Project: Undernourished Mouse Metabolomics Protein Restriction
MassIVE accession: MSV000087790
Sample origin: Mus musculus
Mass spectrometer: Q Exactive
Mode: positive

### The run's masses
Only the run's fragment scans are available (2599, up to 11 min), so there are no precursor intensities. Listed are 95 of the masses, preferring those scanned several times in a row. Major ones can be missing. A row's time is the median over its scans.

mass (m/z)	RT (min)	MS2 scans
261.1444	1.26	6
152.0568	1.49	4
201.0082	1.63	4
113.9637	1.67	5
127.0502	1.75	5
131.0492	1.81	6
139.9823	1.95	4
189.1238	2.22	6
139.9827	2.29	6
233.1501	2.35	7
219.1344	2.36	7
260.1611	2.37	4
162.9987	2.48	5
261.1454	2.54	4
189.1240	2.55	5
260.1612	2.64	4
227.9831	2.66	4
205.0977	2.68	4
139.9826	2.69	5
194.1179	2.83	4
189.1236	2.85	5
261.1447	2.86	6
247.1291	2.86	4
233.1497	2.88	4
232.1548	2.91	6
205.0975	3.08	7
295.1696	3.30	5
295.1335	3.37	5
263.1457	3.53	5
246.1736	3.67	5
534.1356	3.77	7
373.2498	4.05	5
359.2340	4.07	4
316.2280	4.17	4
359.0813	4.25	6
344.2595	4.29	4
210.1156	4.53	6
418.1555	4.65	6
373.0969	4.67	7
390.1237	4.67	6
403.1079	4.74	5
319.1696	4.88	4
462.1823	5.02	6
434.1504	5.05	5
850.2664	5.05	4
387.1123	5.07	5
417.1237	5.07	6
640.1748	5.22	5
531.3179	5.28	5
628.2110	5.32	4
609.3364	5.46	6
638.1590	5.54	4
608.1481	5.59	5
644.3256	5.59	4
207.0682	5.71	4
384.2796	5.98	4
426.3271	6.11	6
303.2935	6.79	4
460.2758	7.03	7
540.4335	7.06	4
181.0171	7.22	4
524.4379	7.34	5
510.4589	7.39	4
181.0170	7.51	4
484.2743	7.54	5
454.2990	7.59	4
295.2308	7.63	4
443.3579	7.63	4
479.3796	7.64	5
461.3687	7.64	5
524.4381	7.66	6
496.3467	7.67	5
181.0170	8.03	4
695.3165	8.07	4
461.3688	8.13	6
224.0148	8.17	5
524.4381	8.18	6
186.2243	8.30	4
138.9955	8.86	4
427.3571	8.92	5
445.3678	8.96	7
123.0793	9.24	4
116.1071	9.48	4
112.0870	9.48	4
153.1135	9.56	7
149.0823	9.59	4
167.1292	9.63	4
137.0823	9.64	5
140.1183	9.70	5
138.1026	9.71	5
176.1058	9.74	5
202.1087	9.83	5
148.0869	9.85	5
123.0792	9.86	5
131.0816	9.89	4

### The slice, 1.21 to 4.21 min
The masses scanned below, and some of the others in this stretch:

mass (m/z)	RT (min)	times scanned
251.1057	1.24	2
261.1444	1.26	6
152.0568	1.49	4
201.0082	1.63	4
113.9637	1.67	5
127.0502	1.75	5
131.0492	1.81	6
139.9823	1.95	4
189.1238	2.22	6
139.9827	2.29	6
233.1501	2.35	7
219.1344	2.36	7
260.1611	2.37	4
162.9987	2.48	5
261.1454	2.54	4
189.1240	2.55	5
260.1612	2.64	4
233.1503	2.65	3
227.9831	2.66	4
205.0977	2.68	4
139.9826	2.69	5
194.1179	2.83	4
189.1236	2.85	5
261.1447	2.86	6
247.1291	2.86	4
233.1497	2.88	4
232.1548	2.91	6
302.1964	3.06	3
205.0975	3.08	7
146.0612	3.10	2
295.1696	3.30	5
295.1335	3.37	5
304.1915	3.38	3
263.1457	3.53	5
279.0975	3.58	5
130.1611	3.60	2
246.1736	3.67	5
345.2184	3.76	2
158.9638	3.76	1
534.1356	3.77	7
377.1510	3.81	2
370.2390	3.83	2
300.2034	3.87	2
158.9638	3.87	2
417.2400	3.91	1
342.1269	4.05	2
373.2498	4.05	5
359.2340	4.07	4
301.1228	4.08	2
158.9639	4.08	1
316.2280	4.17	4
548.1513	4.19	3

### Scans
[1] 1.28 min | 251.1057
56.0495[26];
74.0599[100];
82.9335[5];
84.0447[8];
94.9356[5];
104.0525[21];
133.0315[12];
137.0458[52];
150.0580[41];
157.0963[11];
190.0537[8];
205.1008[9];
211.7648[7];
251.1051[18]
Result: The ion is C9H19N2O4S+. Estimated probability 1.00. Class: Carboxylic acids and derivatives.
Peak formulas, by exact mass:
- 251.1051 precursor
- 205.1008 C8H17N2O2S+ loss of CH2O2
- 190.0537 C7H12NO3S+ loss of C2H7NO
- 157.0963 C7H13N2O2+ loss of C2H6O2S
- 150.0580 C5H12NO2S+
- 133.0315 C5H9O2S+
- 104.0525 C4H10NS+
- 84.0447 C4H6NO+
- 74.0599 C3H8NO+
- 56.0495 C3H6N+

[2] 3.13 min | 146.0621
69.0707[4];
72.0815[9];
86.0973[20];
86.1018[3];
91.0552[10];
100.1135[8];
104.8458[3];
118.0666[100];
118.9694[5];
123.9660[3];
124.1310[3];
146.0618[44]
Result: Neutral losses: CO to 118.0666. Small ions: 72.0815 C4H10N+. No formula scored well. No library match.

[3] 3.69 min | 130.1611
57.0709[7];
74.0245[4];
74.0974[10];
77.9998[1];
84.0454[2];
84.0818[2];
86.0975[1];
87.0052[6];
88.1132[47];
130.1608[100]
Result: Neutral losses: C3H6 to 88.1132, C4H8 to 74.0974. No formula scored well. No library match.

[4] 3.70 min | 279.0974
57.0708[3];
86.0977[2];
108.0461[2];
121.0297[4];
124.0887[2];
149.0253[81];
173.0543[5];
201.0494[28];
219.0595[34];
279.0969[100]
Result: Tentative composition C13H15N2O5+. The call may need more than this one scan. Estimated probability 0.71.
Peak formulas, by exact mass:
- 279.0969 precursor
- 57.0708 C4H9+

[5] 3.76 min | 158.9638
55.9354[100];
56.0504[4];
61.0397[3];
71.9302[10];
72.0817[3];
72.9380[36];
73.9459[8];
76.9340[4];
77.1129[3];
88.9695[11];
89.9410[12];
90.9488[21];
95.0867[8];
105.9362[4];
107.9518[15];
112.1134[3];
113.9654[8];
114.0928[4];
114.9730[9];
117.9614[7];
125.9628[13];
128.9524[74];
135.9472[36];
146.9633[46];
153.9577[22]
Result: Likely salt cluster ion. Estimated probability 0.80.

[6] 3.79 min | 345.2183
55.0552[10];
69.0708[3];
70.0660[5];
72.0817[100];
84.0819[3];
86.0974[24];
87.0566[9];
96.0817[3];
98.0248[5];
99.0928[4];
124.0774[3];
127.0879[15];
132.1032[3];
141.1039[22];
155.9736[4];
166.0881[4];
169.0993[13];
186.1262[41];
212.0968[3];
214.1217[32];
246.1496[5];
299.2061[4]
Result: C20H29N2O3+; most likely C20H28N2O3 as [M+H]+. No structure assigned. This scan alone may not settle the call. Estimated probability 0.75.
Peak formulas, by exact mass:
- 246.1496 C15H20NO2+ loss of C5H9NO
- 214.1217 C14H16NO+
- 86.0974 C5H12N+
- 72.0817 C4H10N+
- 70.0660 C4H8N+

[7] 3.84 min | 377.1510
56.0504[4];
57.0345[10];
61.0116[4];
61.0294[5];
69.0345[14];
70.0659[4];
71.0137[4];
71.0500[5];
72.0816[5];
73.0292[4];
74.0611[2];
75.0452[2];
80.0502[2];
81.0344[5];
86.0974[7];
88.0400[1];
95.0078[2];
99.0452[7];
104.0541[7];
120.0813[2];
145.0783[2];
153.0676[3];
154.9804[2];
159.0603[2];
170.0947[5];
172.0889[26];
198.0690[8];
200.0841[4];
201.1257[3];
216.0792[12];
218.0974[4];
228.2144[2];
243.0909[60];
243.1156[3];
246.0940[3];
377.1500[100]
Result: Small ions: 73.0292 C3H5O2+, 72.0816 C4H10N+, 70.0659 C4H8N+. No formula scored well. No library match.

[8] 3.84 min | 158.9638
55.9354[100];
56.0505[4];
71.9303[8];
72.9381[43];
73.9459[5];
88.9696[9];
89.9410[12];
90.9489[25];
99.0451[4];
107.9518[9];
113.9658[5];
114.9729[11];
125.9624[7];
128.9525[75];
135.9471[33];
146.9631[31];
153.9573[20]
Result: Likely salt cluster ion. Estimated probability 0.80.

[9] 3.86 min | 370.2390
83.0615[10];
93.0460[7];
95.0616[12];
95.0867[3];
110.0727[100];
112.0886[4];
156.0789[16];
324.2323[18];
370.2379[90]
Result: Neutral losses: CH2O2 to 324.2323. Candidate ion formulas, none certain: C23H32NO3+ 0.77. The first would be C23H31NO3 as [M+H]+. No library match.

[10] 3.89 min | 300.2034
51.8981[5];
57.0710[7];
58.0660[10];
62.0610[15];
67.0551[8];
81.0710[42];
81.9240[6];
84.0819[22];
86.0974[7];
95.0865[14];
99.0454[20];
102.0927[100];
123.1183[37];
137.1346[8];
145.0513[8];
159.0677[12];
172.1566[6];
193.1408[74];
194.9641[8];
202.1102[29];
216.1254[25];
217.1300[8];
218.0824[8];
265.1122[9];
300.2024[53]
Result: Tentative composition C12H30NO7+. The call may need more than this one scan.

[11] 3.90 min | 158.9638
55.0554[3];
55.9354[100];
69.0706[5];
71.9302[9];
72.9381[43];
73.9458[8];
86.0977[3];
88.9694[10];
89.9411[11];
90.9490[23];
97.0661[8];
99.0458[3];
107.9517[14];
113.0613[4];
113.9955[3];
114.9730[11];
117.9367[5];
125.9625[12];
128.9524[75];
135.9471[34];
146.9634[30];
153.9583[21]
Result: Likely salt cluster ion. Estimated probability 0.80.

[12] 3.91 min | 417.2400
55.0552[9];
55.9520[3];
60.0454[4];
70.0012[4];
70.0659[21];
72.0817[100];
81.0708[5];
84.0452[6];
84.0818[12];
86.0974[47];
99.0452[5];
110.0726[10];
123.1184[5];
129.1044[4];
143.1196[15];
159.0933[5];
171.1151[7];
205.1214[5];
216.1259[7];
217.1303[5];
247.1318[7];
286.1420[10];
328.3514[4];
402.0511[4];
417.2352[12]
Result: Small ions: 84.0452 C4H6NO+, 70.0659 C4H8N+. No formula scored well. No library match.

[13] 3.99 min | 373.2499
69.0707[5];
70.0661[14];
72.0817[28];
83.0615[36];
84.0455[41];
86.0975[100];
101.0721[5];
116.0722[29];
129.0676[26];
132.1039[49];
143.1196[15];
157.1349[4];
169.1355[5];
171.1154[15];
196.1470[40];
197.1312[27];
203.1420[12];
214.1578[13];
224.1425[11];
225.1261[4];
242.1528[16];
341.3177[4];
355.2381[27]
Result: Tentative composition C22H33N2O3+.

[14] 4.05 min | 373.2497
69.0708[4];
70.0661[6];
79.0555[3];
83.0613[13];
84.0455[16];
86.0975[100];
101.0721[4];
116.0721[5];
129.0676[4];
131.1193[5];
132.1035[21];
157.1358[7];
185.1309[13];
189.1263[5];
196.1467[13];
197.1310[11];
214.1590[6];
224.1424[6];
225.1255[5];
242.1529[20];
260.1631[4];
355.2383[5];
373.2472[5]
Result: Tentative composition C22H33N2O3+.

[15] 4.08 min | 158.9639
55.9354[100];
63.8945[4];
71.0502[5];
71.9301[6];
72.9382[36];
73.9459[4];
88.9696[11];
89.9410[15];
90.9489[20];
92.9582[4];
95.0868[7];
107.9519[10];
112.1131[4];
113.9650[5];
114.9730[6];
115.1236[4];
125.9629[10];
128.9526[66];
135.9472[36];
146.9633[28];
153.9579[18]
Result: Likely salt cluster ion. Estimated probability 0.80.

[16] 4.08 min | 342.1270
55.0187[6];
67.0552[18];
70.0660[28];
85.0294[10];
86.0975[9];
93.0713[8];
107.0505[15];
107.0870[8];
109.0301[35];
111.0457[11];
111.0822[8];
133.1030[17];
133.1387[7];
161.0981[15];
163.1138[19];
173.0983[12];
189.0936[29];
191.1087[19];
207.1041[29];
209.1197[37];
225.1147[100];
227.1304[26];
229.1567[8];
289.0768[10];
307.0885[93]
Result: Neutral losses: H2O + NH3 to 307.0885. Candidate ion formulas, none certain: C18H20N3O2S+ 0.69. The first would be C18H19N3O2S as [M+H]+. Under C18H20N3O2S+: assigned product ions: 307.0885 C18H15N2OS+, 70.0660 C4H8N+, 55.0187 C3H3O+. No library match.

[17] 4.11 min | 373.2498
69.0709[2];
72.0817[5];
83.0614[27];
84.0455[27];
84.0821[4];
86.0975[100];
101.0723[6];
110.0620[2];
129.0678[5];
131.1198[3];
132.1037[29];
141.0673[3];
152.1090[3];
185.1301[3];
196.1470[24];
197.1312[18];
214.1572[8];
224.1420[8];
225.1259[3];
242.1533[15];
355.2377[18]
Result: Tentative composition C22H33N2O3+.

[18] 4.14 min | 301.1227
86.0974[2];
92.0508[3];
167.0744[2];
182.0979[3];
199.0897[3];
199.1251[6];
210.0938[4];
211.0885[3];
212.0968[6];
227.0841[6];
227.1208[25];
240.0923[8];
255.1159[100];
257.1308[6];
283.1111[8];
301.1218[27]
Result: Neutral losses: CH2O2 to 255.1159. Candidate ion formulas, none certain: C13H21N2O4S+ 0.74. The first would be C13H20N2O4S as [M+H]+. Under C13H21N2O4S+: assigned product ions: 283.1111 C13H19N2O3S+, 257.1308 C12H21N2O2S+, 255.1159 C12H19N2O2S+, 227.1208 C11H19N2OS+, 227.0841 C10H15N2O2S+. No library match.

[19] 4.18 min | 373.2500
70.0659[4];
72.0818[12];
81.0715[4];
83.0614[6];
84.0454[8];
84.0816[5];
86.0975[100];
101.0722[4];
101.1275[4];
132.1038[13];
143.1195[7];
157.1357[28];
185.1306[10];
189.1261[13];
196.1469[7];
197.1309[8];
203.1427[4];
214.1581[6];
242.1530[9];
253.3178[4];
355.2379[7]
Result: Tentative composition C22H33N2O3+.

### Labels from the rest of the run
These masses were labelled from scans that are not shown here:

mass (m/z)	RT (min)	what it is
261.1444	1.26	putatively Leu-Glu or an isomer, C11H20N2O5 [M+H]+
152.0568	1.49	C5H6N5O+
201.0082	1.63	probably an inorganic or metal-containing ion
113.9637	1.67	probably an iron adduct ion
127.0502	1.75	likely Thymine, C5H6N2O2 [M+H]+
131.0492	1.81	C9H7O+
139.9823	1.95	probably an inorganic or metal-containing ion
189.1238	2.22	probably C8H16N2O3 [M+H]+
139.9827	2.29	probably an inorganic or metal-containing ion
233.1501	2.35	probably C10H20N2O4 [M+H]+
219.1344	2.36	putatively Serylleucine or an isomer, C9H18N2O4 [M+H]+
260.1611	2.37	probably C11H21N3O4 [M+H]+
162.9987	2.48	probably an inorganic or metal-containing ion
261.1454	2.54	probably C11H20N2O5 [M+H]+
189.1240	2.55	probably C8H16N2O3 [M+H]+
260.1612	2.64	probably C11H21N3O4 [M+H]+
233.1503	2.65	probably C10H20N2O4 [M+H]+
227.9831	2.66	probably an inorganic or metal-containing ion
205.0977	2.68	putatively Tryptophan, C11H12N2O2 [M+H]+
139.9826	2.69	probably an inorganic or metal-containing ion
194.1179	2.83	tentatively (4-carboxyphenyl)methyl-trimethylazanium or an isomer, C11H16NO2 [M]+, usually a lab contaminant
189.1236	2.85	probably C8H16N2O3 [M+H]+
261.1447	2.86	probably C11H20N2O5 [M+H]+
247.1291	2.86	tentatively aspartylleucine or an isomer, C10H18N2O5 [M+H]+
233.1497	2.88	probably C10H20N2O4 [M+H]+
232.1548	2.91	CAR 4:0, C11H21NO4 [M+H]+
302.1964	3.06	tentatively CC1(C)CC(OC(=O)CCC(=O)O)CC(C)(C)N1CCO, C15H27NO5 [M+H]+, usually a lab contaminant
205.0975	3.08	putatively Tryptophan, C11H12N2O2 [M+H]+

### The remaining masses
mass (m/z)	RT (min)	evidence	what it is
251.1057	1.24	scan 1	C9H19N2O4S+
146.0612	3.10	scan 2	unknown
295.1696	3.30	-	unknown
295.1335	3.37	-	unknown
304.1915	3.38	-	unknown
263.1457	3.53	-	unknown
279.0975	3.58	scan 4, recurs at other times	tentatively C13H15N2O5+ (perhaps background, or a peak's tail)
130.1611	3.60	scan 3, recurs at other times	unknown (perhaps background, or a peak's tail)
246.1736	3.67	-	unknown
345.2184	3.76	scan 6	probably C20H28N2O3 [M+H]+
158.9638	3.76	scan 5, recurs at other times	probably a salt cluster ion (perhaps background, or a peak's tail)
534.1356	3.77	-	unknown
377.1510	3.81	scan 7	unknown
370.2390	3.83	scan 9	unknown
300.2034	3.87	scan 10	tentatively C12H30NO7+
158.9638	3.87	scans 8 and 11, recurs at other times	probably a salt cluster ion (perhaps background, or a peak's tail)
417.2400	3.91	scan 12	unknown
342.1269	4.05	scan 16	unknown
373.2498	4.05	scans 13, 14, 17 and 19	tentatively C22H33N2O3+
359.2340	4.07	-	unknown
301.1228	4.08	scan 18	unknown
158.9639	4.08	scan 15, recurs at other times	probably a salt cluster ion (perhaps background, or a peak's tail)
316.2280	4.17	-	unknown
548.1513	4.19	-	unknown